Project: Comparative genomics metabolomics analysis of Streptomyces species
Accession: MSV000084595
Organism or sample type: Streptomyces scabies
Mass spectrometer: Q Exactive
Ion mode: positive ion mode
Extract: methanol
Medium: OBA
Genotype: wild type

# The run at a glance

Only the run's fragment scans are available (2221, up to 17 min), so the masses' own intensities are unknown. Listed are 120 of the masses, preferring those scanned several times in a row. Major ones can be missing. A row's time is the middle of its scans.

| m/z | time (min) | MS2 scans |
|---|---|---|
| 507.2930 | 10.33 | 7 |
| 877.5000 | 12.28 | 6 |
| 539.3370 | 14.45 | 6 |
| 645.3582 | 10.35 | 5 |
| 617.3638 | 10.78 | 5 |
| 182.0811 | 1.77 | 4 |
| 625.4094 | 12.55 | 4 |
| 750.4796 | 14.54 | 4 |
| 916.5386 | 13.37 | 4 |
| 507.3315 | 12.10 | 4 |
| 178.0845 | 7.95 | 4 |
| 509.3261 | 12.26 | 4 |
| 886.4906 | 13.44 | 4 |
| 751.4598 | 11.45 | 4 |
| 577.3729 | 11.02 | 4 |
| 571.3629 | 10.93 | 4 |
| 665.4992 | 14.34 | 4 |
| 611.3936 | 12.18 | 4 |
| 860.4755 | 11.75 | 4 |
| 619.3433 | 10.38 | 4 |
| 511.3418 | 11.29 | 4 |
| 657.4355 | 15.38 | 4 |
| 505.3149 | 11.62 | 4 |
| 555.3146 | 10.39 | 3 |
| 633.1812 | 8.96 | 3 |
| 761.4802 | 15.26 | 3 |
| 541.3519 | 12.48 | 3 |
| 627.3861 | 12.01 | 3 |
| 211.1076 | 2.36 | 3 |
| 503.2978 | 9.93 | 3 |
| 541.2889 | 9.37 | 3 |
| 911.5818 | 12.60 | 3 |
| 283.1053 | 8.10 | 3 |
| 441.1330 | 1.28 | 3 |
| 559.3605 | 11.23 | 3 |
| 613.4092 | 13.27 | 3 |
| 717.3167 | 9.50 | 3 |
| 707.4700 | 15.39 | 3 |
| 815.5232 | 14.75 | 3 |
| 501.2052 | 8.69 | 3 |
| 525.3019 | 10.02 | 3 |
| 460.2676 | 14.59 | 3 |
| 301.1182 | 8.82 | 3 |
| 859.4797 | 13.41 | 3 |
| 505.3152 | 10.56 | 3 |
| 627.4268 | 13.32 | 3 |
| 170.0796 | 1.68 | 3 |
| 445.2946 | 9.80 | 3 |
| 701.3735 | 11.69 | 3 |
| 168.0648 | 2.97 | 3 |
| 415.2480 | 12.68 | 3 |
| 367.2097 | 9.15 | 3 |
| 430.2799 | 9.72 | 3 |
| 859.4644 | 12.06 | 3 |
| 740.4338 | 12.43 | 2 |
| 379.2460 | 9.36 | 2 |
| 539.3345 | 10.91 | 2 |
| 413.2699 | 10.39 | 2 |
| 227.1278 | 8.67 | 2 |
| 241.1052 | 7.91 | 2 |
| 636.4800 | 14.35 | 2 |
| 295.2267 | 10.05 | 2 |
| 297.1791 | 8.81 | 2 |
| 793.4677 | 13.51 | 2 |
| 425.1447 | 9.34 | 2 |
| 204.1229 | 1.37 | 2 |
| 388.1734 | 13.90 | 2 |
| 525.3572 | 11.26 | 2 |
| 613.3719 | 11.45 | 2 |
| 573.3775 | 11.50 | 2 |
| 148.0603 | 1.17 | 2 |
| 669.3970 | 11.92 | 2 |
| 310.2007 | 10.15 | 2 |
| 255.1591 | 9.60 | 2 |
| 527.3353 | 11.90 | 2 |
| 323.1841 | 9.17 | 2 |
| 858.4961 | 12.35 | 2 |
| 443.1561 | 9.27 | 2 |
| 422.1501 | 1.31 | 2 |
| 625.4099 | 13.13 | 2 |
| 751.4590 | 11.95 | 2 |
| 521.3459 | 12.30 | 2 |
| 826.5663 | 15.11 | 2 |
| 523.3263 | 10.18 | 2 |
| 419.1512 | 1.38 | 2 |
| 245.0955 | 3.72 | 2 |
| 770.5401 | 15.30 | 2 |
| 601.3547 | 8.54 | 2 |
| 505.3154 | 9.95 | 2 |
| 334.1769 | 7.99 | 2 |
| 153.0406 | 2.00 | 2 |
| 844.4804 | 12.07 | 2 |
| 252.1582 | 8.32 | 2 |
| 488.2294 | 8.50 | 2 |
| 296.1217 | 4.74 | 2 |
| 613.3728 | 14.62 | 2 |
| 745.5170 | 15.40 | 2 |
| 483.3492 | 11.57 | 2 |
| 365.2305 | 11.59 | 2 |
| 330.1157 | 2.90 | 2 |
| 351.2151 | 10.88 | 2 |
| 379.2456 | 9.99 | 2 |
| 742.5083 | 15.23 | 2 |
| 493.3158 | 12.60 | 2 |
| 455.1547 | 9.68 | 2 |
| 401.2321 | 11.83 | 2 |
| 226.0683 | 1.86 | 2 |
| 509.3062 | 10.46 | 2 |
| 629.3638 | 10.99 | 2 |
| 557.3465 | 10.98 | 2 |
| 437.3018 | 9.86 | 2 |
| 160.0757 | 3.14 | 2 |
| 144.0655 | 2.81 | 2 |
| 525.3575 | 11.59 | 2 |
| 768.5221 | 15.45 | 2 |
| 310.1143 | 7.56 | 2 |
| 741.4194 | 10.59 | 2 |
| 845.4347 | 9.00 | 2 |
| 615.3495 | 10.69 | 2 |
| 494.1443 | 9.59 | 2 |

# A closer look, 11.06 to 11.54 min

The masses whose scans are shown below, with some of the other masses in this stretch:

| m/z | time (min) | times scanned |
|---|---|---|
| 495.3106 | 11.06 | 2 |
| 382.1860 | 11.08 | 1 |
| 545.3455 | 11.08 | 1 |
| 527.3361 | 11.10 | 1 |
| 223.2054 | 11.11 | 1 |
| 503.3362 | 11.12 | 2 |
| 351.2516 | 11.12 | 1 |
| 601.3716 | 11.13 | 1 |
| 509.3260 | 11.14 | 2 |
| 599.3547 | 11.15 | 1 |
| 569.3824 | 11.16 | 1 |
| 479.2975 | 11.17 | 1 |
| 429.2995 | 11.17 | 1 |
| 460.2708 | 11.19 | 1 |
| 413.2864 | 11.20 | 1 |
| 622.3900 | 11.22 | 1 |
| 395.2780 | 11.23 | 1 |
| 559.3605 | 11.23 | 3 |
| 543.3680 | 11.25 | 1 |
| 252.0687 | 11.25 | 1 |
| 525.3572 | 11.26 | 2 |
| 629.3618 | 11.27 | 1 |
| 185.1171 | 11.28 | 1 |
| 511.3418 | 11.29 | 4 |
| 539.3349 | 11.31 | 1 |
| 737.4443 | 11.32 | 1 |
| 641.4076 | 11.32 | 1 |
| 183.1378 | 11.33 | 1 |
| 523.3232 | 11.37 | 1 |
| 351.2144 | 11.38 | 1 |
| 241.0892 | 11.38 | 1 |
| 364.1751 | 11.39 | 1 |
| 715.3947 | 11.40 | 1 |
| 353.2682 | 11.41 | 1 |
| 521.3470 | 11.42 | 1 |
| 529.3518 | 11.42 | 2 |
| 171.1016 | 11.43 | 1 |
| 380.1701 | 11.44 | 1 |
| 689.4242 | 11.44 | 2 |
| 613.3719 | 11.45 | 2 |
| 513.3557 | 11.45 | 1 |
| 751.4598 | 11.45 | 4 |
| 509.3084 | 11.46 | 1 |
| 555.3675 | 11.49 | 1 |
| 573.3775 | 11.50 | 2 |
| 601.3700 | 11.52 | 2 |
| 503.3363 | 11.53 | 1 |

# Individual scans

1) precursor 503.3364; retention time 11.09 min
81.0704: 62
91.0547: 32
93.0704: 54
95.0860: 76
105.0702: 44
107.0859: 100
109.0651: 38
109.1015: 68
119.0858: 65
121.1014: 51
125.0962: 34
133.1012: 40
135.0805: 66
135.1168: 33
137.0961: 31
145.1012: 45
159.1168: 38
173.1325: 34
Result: The ion is C30H47O6+.
Peaks:
m/z 81.0704 C6H9+
m/z 91.0547 C7H7+
m/z 93.0704 C7H9+
m/z 95.0860 C7H11+
m/z 105.0702 C8H9+
m/z 107.0859 C8H11+
m/z 109.0651 C7H9O+
m/z 109.1015 C8H13+
m/z 119.0858 C9H11+
m/z 121.1014 C9H13+
m/z 125.0962 C8H13O+
m/z 133.1012 C10H13+
m/z 135.0805 C9H11O+
m/z 135.1168 C10H15+
m/z 137.0961 C9H13O+
m/z 145.1012 C11H13+
m/z 159.1168 C12H15+
m/z 173.1325 C13H17+

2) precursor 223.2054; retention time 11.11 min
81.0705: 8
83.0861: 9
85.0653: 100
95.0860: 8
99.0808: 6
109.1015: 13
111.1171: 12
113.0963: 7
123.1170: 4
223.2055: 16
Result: The ion is C15H27O+.
Peaks:
m/z 81.0705 C6H9+
m/z 83.0861 C6H11+
m/z 85.0653 C5H9O+
m/z 95.0860 C7H11+
m/z 99.0808 C6H11O+
m/z 109.1015 C8H13+
m/z 111.1171 C8H15+
m/z 113.0963 C7H13O+
m/z 123.1170 C9H15+
m/z 223.2055 C15H27O+ (precursor)

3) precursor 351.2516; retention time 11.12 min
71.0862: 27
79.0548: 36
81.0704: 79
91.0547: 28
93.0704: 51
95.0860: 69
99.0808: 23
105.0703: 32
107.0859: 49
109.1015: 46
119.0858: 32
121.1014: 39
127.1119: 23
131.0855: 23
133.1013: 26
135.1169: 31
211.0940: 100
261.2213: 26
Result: Ion formula probably C21H35O4+.
Peaks:
m/z 71.0862 C5H11+
m/z 79.0548 C6H7+
m/z 81.0704 C6H9+
m/z 91.0547 C7H7+
m/z 93.0704 C7H9+
m/z 95.0860 C7H11+
m/z 99.0808 C6H11O+
m/z 105.0703 C8H9+
m/z 107.0859 C8H11+
m/z 109.1015 C8H13+
m/z 119.0858 C9H11+
m/z 121.1014 C9H13+
m/z 127.1119 C8H15O+
m/z 131.0855 C10H11+
m/z 133.1013 C10H13+
m/z 135.1169 C10H15+
m/z 261.2213 C18H29O+ loss of C3H6O3

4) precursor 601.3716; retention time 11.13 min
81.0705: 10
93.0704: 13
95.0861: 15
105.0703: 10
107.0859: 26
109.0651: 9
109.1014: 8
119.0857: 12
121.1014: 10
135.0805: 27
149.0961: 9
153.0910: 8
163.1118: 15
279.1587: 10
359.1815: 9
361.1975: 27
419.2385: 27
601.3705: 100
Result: Ion formula probably C33H54NaO8+. This scan alone may not settle the call.
Peaks:
m/z 81.0705 C6H9+
m/z 93.0704 C7H9+
m/z 95.0861 C7H11+
m/z 105.0703 C8H9+
m/z 107.0859 C8H11+
m/z 109.0651 C7H9O+
m/z 109.1014 C8H13+
m/z 119.0857 C9H11+
m/z 121.1014 C9H13+
m/z 135.0805 C9H11O+
m/z 149.0961 C10H13O+
m/z 153.0910 C9H13O2+
m/z 163.1118 C11H15O+
m/z 279.1587 C16H23O4+
m/z 601.3705 C33H54NaO8+ (precursor)

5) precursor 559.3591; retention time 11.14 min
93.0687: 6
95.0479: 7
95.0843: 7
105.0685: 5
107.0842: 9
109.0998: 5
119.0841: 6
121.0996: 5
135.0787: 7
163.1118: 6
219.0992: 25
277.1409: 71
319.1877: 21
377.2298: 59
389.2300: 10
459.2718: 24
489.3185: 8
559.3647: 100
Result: Small ions: 163.1118 C11H15O+. No formula scored well. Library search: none.

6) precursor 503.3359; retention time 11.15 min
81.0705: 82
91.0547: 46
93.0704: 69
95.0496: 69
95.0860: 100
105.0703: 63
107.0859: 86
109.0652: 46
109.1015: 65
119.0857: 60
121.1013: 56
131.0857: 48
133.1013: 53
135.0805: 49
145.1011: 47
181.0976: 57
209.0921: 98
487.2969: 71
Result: Small ions: 145.1011 C11H13+, 135.0805 C9H11O+, 133.1013 C10H13+, 131.0857 C10H11+, 121.1013 C9H13+, 119.0857 C9H11+, 109.1015 C8H13+, 109.0652 C7H9O+, 107.0859 C8H11+, 105.0703 C8H9+, 95.0860 C7H11+, 95.0496 C6H7O+, 93.0704 C7H9+, 91.0547 C7H7+, 81.0705 C6H9+. Often a marker: 91.0547 (benzyl or tropylium); isomers are possible. No formula scored well. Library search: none.

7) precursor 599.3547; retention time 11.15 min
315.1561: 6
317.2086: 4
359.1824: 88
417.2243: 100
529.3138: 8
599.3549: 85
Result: No formula scored well. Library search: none.

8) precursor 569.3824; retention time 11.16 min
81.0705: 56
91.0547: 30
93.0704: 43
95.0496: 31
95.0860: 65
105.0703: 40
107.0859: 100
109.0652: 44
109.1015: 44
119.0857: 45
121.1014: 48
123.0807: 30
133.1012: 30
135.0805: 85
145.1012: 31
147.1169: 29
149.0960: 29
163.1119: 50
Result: Ion formula probably C35H53O6+.
Peaks:
m/z 81.0705 C6H9+
m/z 91.0547 C7H7+
m/z 93.0704 C7H9+
m/z 95.0496 C6H7O+
m/z 95.0860 C7H11+
m/z 105.0703 C8H9+
m/z 107.0859 C8H11+
m/z 109.0652 C7H9O+
m/z 109.1015 C8H13+
m/z 119.0857 C9H11+
m/z 121.1014 C9H13+
m/z 123.0807 C8H11O+
m/z 133.1012 C10H13+
m/z 135.0805 C9H11O+
m/z 145.1012 C11H13+
m/z 147.1169 C11H15+
m/z 149.0960 C10H13O+
m/z 163.1119 C11H15O+

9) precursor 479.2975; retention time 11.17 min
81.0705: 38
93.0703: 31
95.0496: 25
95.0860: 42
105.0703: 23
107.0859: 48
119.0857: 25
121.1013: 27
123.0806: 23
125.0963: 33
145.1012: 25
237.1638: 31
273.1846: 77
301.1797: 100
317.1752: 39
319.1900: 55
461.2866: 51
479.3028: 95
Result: Small ions: 145.1012 C11H13+, 125.0963 C8H13O+, 123.0806 C8H11O+, 121.1013 C9H13+, 119.0857 C9H11+, 107.0859 C8H11+, 105.0703 C8H9+, 95.0860 C7H11+, 95.0496 C6H7O+, 93.0703 C7H9+, 81.0705 C6H9+. No formula scored well. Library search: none.

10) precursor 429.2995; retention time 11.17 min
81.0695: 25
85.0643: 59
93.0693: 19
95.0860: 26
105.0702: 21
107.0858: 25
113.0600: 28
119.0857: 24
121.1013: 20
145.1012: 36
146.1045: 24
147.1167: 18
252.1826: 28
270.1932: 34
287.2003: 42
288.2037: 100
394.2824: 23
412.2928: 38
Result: Likely formula C27H40O4 ([M+H]+, ion C27H41O4+).
Peaks:
m/z 81.0695 C6H9+
m/z 85.0643 C5H9O+
m/z 93.0693 C7H9+
m/z 95.0860 C7H11+
m/z 105.0702 C8H9+
m/z 107.0858 C8H11+
m/z 113.0600 C6H9O2+
m/z 119.0857 C9H11+
m/z 121.1013 C9H13+
m/z 145.1012 C11H13+
m/z 147.1167 C11H15+
m/z 287.2003 C19H27O2+

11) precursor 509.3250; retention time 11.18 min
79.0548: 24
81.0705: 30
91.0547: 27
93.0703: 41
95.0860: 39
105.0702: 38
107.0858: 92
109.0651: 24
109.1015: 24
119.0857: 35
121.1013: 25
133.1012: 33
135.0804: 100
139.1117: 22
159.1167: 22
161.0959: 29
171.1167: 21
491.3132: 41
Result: Ion formula probably C32H45O5+.
Peaks:
m/z 79.0548 C6H7+
m/z 81.0705 C6H9+
m/z 91.0547 C7H7+
m/z 93.0703 C7H9+
m/z 95.0860 C7H11+
m/z 105.0702 C8H9+
m/z 107.0858 C8H11+
m/z 109.0651 C7H9O+
m/z 109.1015 C8H13+
m/z 119.0857 C9H11+
m/z 121.1013 C9H13+
m/z 133.1012 C10H13+
m/z 135.0804 C9H11O+
m/z 139.1117 C9H15O+
m/z 159.1167 C12H15+
m/z 161.0959 C11H13O+
m/z 171.1167 C13H15+

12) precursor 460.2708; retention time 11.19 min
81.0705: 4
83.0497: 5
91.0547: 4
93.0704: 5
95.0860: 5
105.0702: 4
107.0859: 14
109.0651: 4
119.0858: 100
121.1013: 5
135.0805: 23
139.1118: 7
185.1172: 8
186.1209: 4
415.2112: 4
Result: Small ions: 139.1118 C9H15O+, 135.0805 C9H11O+, 119.0858 C9H11+, 107.0859 C8H11+, 93.0704 C7H9+. No formula scored well. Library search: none.

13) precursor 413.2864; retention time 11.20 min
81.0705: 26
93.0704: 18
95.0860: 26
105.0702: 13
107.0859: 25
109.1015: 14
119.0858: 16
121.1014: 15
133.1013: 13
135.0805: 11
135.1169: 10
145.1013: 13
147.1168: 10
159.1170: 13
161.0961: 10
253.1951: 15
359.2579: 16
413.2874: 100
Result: Small ions: 161.0961 C11H13O+, 159.1170 C12H15+, 147.1168 C11H15+, 145.1013 C11H13+, 135.1169 C10H15+, 135.0805 C9H11O+, 133.1013 C10H13+, 121.1014 C9H13+, 119.0858 C9H11+, 109.1015 C8H13+, 107.0859 C8H11+, 105.0702 C8H9+, 95.0860 C7H11+, 93.0704 C7H9+, 81.0705 C6H9+. No formula scored well. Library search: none.

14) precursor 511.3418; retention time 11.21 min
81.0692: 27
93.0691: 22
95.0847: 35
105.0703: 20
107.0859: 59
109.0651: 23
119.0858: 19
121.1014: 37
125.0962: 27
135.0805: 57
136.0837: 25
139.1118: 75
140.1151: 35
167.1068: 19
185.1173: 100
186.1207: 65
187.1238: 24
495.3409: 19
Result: The ion is C32H47O5+.
Peaks:
m/z 81.0692 C6H9+
m/z 93.0691 C7H9+
m/z 95.0847 C7H11+
m/z 105.0703 C8H9+
m/z 107.0859 C8H11+
m/z 109.0651 C7H9O+
m/z 119.0858 C9H11+
m/z 121.1014 C9H13+
m/z 125.0962 C8H13O+
m/z 135.0805 C9H11O+
m/z 139.1118 C9H15O+
m/z 167.1068 C10H15O2+
m/z 185.1173 C10H17O3+

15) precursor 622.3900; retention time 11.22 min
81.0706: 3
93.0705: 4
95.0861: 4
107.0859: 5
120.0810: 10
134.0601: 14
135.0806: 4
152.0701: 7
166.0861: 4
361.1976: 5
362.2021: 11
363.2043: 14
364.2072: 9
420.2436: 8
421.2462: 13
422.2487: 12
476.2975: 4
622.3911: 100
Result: Small ions: 135.0806 C9H11O+, 120.0810 C8H10N+, 107.0859 C8H11+, 95.0861 C7H11+, 93.0705 C7H9+. Often a marker: 120.0810 (phenylalanine immonium); isomers are possible. No formula scored well. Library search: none.

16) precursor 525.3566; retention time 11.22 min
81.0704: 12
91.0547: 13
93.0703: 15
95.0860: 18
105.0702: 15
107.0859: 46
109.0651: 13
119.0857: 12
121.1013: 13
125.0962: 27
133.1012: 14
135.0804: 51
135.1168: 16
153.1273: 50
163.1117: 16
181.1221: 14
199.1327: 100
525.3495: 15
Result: The ion is C33H49O5+.
Peaks:
m/z 81.0704 C6H9+
m/z 91.0547 C7H7+
m/z 93.0703 C7H9+
m/z 95.0860 C7H11+
m/z 105.0702 C8H9+
m/z 107.0859 C8H11+
m/z 109.0651 C7H9O+
m/z 119.0857 C9H11+
m/z 121.1013 C9H13+
m/z 125.0962 C8H13O+
m/z 133.1012 C10H13+
m/z 135.0804 C9H11O+
m/z 135.1168 C10H15+
m/z 153.1273 C10H17O+
m/z 163.1117 C11H15O+
m/z 181.1221 C11H17O2+
m/z 199.1327 C11H19O3+

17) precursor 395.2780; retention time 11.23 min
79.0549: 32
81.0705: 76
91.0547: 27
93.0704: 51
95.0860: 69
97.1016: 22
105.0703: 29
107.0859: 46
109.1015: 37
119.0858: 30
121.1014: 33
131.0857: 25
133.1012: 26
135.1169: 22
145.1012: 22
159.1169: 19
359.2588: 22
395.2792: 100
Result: Ion formula probably C23H39O5+.
Peaks:
m/z 79.0549 C6H7+
m/z 81.0705 C6H9+
m/z 91.0547 C7H7+
m/z 93.0704 C7H9+
m/z 95.0860 C7H11+
m/z 97.1016 C7H13+
m/z 105.0703 C8H9+
m/z 107.0859 C8H11+
m/z 109.1015 C8H13+
m/z 119.0858 C9H11+
m/z 121.1014 C9H13+
m/z 131.0857 C10H11+
m/z 133.1012 C10H13+
m/z 135.1169 C10H15+
m/z 145.1012 C11H13+
m/z 159.1169 C12H15+
m/z 359.2588 C23H35O3+ loss of 2 H2O
m/z 395.2792 C23H39O5+ (precursor)

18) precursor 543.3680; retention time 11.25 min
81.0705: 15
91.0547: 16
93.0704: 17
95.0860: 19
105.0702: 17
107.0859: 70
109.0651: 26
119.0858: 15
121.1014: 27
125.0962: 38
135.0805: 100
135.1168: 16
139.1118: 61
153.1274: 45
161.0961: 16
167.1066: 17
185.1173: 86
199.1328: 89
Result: The ion is C33H51O6+.
Peaks:
m/z 81.0705 C6H9+
m/z 91.0547 C7H7+
m/z 93.0704 C7H9+
m/z 95.0860 C7H11+
m/z 105.0702 C8H9+
m/z 107.0859 C8H11+
m/z 109.0651 C7H9O+
m/z 119.0858 C9H11+
m/z 121.1014 C9H13+
m/z 125.0962 C8H13O+
m/z 135.0805 C9H11O+
m/z 135.1168 C10H15+
m/z 139.1118 C9H15O+
m/z 153.1274 C10H17O+
m/z 161.0961 C11H13O+
m/z 167.1066 C10H15O2+
m/z 185.1173 C10H17O3+
m/z 199.1328 C11H19O3+

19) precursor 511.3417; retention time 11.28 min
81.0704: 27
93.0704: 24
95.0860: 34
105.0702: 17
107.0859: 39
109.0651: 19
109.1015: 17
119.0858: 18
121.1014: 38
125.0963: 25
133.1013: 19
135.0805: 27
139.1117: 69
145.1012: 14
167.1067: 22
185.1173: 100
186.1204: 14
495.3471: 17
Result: The ion is C32H47O5+.
Peaks:
m/z 81.0704 C6H9+
m/z 93.0704 C7H9+
m/z 95.0860 C7H11+
m/z 105.0702 C8H9+
m/z 107.0859 C8H11+
m/z 109.0651 C7H9O+
m/z 109.1015 C8H13+
m/z 119.0858 C9H11+
m/z 121.1014 C9H13+
m/z 125.0963 C8H13O+
m/z 133.1013 C10H13+
m/z 135.0805 C9H11O+
m/z 139.1117 C9H15O+
m/z 145.1012 C11H13+
m/z 167.1067 C10H15O2+
m/z 185.1173 C10H17O3+

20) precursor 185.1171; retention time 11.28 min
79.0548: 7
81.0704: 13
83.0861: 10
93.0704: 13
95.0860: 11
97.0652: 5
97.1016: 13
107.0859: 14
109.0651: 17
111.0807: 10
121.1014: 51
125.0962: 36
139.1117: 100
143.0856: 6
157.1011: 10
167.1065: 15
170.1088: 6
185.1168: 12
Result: The ion is C10H17O3+. May be an in-source fragment.
Peaks:
m/z 79.0548 C6H7+
m/z 81.0704 C6H9+
m/z 83.0861 C6H11+
m/z 93.0704 C7H9+ loss of C3H8O3
m/z 95.0860 C7H11+ loss of C3H6O3
m/z 97.0652 C6H9O+ loss of C4H8O2
m/z 97.1016 C7H13+ loss of C3H4O3
m/z 107.0859 C8H11+ loss of C2H6O3
m/z 109.0651 C7H9O+ loss of C3H8O2
m/z 111.0807 C7H11O+ loss of C3H6O2
m/z 121.1014 C9H13+ loss of CH2O2 + H2O
m/z 125.0962 C8H13O+ loss of C2H4O2
m/z 139.1117 C9H15O+ loss of CH2O2
m/z 167.1065 C10H15O2+ loss of H2O
m/z 185.1168 C10H17O3+ (precursor)

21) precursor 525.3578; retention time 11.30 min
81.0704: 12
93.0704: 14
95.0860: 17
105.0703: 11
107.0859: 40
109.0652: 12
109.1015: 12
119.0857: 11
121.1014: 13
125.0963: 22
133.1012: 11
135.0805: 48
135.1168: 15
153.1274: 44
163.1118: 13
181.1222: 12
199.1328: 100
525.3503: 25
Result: The ion is C33H49O5+.
Peaks:
m/z 81.0704 C6H9+
m/z 93.0704 C7H9+
m/z 95.0860 C7H11+
m/z 105.0703 C8H9+
m/z 107.0859 C8H11+
m/z 109.0652 C7H9O+
m/z 109.1015 C8H13+
m/z 119.0857 C9H11+
m/z 121.1014 C9H13+
m/z 125.0963 C8H13O+
m/z 133.1012 C10H13+
m/z 135.0805 C9H11O+
m/z 135.1168 C10H15+
m/z 153.1274 C10H17O+
m/z 163.1118 C11H15O+
m/z 181.1222 C11H17O2+
m/z 199.1328 C11H19O3+

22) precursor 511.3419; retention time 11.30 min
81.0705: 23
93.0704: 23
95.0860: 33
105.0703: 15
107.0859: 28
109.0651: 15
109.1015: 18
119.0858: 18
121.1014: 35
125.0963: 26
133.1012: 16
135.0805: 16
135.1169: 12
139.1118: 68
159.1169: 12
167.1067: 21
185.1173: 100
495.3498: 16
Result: The ion is C32H47O5+.
Peaks:
m/z 81.0705 C6H9+
m/z 93.0704 C7H9+
m/z 95.0860 C7H11+
m/z 105.0703 C8H9+
m/z 107.0859 C8H11+
m/z 109.0651 C7H9O+
m/z 109.1015 C8H13+
m/z 119.0858 C9H11+
m/z 121.1014 C9H13+
m/z 125.0963 C8H13O+
m/z 133.1012 C10H13+
m/z 135.0805 C9H11O+
m/z 135.1169 C10H15+
m/z 139.1118 C9H15O+
m/z 159.1169 C12H15+
m/z 167.1067 C10H15O2+
m/z 185.1173 C10H17O3+

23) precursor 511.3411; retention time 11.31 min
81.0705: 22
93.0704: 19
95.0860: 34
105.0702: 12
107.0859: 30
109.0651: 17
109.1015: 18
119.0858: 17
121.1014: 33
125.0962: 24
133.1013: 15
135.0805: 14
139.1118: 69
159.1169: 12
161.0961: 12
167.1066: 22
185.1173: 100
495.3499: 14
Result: The ion is C32H47O5+.
Peaks:
m/z 81.0705 C6H9+
m/z 93.0704 C7H9+
m/z 95.0860 C7H11+
m/z 105.0702 C8H9+
m/z 107.0859 C8H11+
m/z 109.0651 C7H9O+
m/z 109.1015 C8H13+
m/z 119.0858 C9H11+
m/z 121.1014 C9H13+
m/z 125.0962 C8H13O+
m/z 133.1013 C10H13+
m/z 135.0805 C9H11O+
m/z 139.1118 C9H15O+
m/z 159.1169 C12H15+
m/z 161.0961 C11H13O+
m/z 167.1066 C10H15O2+
m/z 185.1173 C10H17O3+

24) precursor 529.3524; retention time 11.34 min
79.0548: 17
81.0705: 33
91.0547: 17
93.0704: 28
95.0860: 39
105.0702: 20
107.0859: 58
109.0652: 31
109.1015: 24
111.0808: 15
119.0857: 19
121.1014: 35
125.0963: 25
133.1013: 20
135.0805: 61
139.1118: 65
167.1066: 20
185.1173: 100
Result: The ion is C32H49O6+.
Peaks:
m/z 79.0548 C6H7+
m/z 81.0705 C6H9+
m/z 91.0547 C7H7+
m/z 93.0704 C7H9+
m/z 95.0860 C7H11+
m/z 105.0702 C8H9+
m/z 107.0859 C8H11+
m/z 109.0652 C7H9O+
m/z 109.1015 C8H13+
m/z 111.0808 C7H11O+
m/z 119.0857 C9H11+
m/z 121.1014 C9H13+
m/z 125.0963 C8H13O+
m/z 133.1013 C10H13+
m/z 135.0805 C9H11O+
m/z 139.1118 C9H15O+
m/z 167.1066 C10H15O2+
m/z 185.1173 C10H17O3+

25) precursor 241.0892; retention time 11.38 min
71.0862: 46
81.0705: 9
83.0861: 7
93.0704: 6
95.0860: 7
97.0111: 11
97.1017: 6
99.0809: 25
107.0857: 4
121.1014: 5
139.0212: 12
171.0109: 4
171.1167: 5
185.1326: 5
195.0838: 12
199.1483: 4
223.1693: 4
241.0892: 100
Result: Likely formula C12H16O3S ([M+H]+, ion C12H17O3S+).
Chance of each structure for C12H16O3S [M+H]+:
CCCCCC(=O)c1ccc(CC(=O)O)s1 (in silico) (18%)
something else (82%)
Peaks:
m/z 71.0862 C5H11+
m/z 81.0705 C6H9+
m/z 83.0861 C6H11+
m/z 93.0704 C7H9+
m/z 95.0860 C7H11+
m/z 97.0111 C5H5S+
m/z 97.1017 C7H13+
m/z 99.0809 C6H11O+
m/z 107.0857 C8H11+
m/z 121.1014 C9H13+
m/z 139.0212 C7H7OS+
m/z 171.0109 C7H7O3S+ loss of C5H10
m/z 195.0838 C11H15OS+ loss of CH2O2
m/z 241.0892 C12H17O3S+ (precursor)

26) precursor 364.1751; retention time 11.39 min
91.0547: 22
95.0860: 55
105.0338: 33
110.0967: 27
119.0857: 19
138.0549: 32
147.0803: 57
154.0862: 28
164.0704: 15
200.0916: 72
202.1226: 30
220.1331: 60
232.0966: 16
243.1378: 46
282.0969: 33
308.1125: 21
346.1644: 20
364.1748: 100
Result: The ion is C19H26NO6+.
Peaks:
m/z 91.0547 C7H7+
m/z 95.0860 C7H11+
m/z 105.0338 C7H5O+
m/z 110.0967 C7H12N+
m/z 119.0857 C9H11+
m/z 138.0549 C7H8NO2+
m/z 147.0803 C10H11O+
m/z 154.0862 C8H12NO2+
m/z 164.0704 C9H10NO2+
m/z 200.0916 C9H14NO4+
m/z 202.1226 C13H16NO+
m/z 220.1331 C13H18NO2+
m/z 232.0966 C13H14NO3+
m/z 243.1378 C16H19O2+
m/z 282.0969 C13H16NO6+ loss of C6H10
m/z 308.1125 C15H18NO6+ loss of C4H8
m/z 364.1748 C19H26NO6+ (precursor)

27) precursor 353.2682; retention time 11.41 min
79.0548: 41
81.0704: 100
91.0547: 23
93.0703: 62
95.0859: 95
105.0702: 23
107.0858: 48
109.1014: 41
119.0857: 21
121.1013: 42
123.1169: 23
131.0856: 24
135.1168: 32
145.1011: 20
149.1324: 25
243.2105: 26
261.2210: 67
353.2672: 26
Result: [M+H]+ of MG 18:3, C21H36O4.
Peaks:
m/z 79.0548 C6H7+
m/z 81.0704 C6H9+
m/z 91.0547 C7H7+
m/z 93.0703 C7H9+
m/z 95.0859 C7H11+
m/z 105.0702 C8H9+
m/z 107.0858 C8H11+
m/z 109.1014 C8H13+
m/z 119.0857 C9H11+
m/z 121.1013 C9H13+
m/z 123.1169 C9H15+
m/z 131.0856 C10H11+
m/z 135.1168 C10H15+
m/z 145.1011 C11H13+
m/z 149.1324 C11H17+
m/z 243.2105 C18H27+
m/z 261.2210 C18H29O+ loss of C3H8O3
m/z 353.2672 C21H37O4+ (precursor)

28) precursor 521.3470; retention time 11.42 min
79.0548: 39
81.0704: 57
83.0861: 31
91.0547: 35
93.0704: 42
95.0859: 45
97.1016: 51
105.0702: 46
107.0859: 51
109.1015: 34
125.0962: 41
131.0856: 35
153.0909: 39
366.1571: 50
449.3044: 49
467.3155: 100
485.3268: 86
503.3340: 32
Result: The ion is C30H49O7+.
Peaks:
m/z 79.0548 C6H7+
m/z 81.0704 C6H9+
m/z 83.0861 C6H11+
m/z 91.0547 C7H7+
m/z 93.0704 C7H9+
m/z 95.0859 C7H11+
m/z 97.1016 C7H13+
m/z 105.0702 C8H9+
m/z 107.0859 C8H11+
m/z 109.1015 C8H13+
m/z 125.0962 C8H13O+
m/z 131.0856 C10H11+
m/z 153.0909 C9H13O2+
m/z 467.3155 C30H43O4+ loss of 3 H2O
m/z 485.3268 C30H45O5+ loss of 2 H2O

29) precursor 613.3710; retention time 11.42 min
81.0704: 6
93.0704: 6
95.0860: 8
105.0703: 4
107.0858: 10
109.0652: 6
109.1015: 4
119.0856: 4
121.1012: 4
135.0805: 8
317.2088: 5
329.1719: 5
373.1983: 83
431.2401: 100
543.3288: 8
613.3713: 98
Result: Small ions: 135.0805 C9H11O+, 109.0652 C7H9O+, 107.0858 C8H11+, 95.0860 C7H11+, 93.0704 C7H9+, 81.0704 C6H9+. Ranked ion formulas (unconfirmed): C34H54NaO8+ 0.18. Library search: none.

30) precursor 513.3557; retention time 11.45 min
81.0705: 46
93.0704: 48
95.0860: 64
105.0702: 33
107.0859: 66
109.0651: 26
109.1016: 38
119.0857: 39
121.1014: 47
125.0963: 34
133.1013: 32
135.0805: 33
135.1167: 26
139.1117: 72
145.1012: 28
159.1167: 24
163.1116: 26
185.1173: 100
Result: Level 3: related to the [M+H]+ ion of Enoxolone, CC1(C(=O)O)CCC2(C)CCC3(C)C(=C2C1)CC(=O)C1C2(C)CCC(O)C(C)(C)C2CCC13C, with +C2H2O (+42.0106 Da). Likely C32H48O5, observed as [M+H]+. The link is tentative.
Peaks:
m/z 81.0705 C6H9+
m/z 93.0704 C7H9+
m/z 95.0860 C7H11+
m/z 105.0702 C8H9+
m/z 107.0859 C8H11+
m/z 109.0651 C7H9O+
m/z 109.1016 C8H13+
m/z 119.0857 C9H11+
m/z 121.1014 C9H13+
m/z 125.0963 C8H13O+
m/z 133.1013 C10H13+
m/z 135.0805 C9H11O+
m/z 135.1167 C10H15+
m/z 145.1012 C11H13+
m/z 159.1167 C12H15+
m/z 163.1116 C11H15O+

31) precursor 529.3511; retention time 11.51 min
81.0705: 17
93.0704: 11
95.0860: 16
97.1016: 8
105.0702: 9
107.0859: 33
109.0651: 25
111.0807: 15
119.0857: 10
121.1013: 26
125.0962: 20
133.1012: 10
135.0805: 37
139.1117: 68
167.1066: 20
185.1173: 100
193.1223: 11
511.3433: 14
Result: The ion is C32H49O6+.
Peaks:
m/z 81.0705 C6H9+
m/z 93.0704 C7H9+
m/z 95.0860 C7H11+
m/z 97.1016 C7H13+
m/z 105.0702 C8H9+
m/z 107.0859 C8H11+
m/z 109.0651 C7H9O+
m/z 111.0807 C7H11O+
m/z 119.0857 C9H11+
m/z 121.1013 C9H13+
m/z 125.0962 C8H13O+
m/z 133.1012 C10H13+
m/z 135.0805 C9H11O+
m/z 139.1117 C9H15O+
m/z 167.1066 C10H15O2+
m/z 185.1173 C10H17O3+
m/z 193.1223 C12H17O2+
m/z 511.3433 C32H47O5+ loss of H2O

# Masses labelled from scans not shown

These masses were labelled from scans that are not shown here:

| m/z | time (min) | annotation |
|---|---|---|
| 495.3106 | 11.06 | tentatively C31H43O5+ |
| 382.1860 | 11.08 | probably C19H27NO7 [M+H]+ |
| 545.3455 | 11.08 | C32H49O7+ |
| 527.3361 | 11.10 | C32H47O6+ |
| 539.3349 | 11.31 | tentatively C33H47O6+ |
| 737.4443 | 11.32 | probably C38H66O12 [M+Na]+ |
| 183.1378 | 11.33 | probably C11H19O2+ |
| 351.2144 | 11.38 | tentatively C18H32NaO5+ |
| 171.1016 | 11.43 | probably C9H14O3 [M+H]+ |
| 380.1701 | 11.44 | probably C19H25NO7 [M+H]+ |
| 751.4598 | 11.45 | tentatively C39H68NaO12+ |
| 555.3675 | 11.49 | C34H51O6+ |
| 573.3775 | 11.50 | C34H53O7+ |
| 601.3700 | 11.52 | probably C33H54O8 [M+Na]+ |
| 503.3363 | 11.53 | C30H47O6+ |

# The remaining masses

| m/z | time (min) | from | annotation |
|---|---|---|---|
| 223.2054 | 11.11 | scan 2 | C15H27O+ |
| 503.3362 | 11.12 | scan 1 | C30H47O6+ |
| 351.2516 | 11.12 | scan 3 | tentatively C21H35O4+ |
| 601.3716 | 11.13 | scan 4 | tentatively C33H54NaO8+ |
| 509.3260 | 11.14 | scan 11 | tentatively C32H45O5+ |
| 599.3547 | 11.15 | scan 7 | unknown |
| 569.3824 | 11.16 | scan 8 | tentatively C35H53O6+ |
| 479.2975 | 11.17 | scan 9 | unknown |
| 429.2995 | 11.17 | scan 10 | probably C27H40O4 [M+H]+ |
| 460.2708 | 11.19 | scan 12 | unknown |
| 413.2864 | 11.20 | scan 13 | unknown |
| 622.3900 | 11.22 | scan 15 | unknown |
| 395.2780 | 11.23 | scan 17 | tentatively C23H39O5+ |
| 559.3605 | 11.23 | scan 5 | unknown |
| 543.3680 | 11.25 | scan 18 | C33H51O6+ |
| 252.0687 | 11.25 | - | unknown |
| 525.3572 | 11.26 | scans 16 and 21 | C33H49O5+ |
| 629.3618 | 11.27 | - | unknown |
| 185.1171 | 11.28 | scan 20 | C10H17O3+ |
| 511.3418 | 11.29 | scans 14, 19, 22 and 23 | C32H47O5+ |
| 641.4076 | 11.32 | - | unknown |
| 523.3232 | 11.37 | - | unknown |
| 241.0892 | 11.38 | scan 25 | probably C12H16O3S [M+H]+ |
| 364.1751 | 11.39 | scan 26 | C19H26NO6+ |
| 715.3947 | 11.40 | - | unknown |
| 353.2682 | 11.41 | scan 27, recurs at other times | MG 18:3, C21H36O4 [M+H]+ (perhaps background, or a peak's tail) |
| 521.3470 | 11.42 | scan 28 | C30H49O7+ |
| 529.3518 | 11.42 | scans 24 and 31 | C32H49O6+ |
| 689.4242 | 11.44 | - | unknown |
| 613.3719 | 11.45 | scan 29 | unknown |
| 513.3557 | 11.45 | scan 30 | probably C32H48O5 [M+H]+ |
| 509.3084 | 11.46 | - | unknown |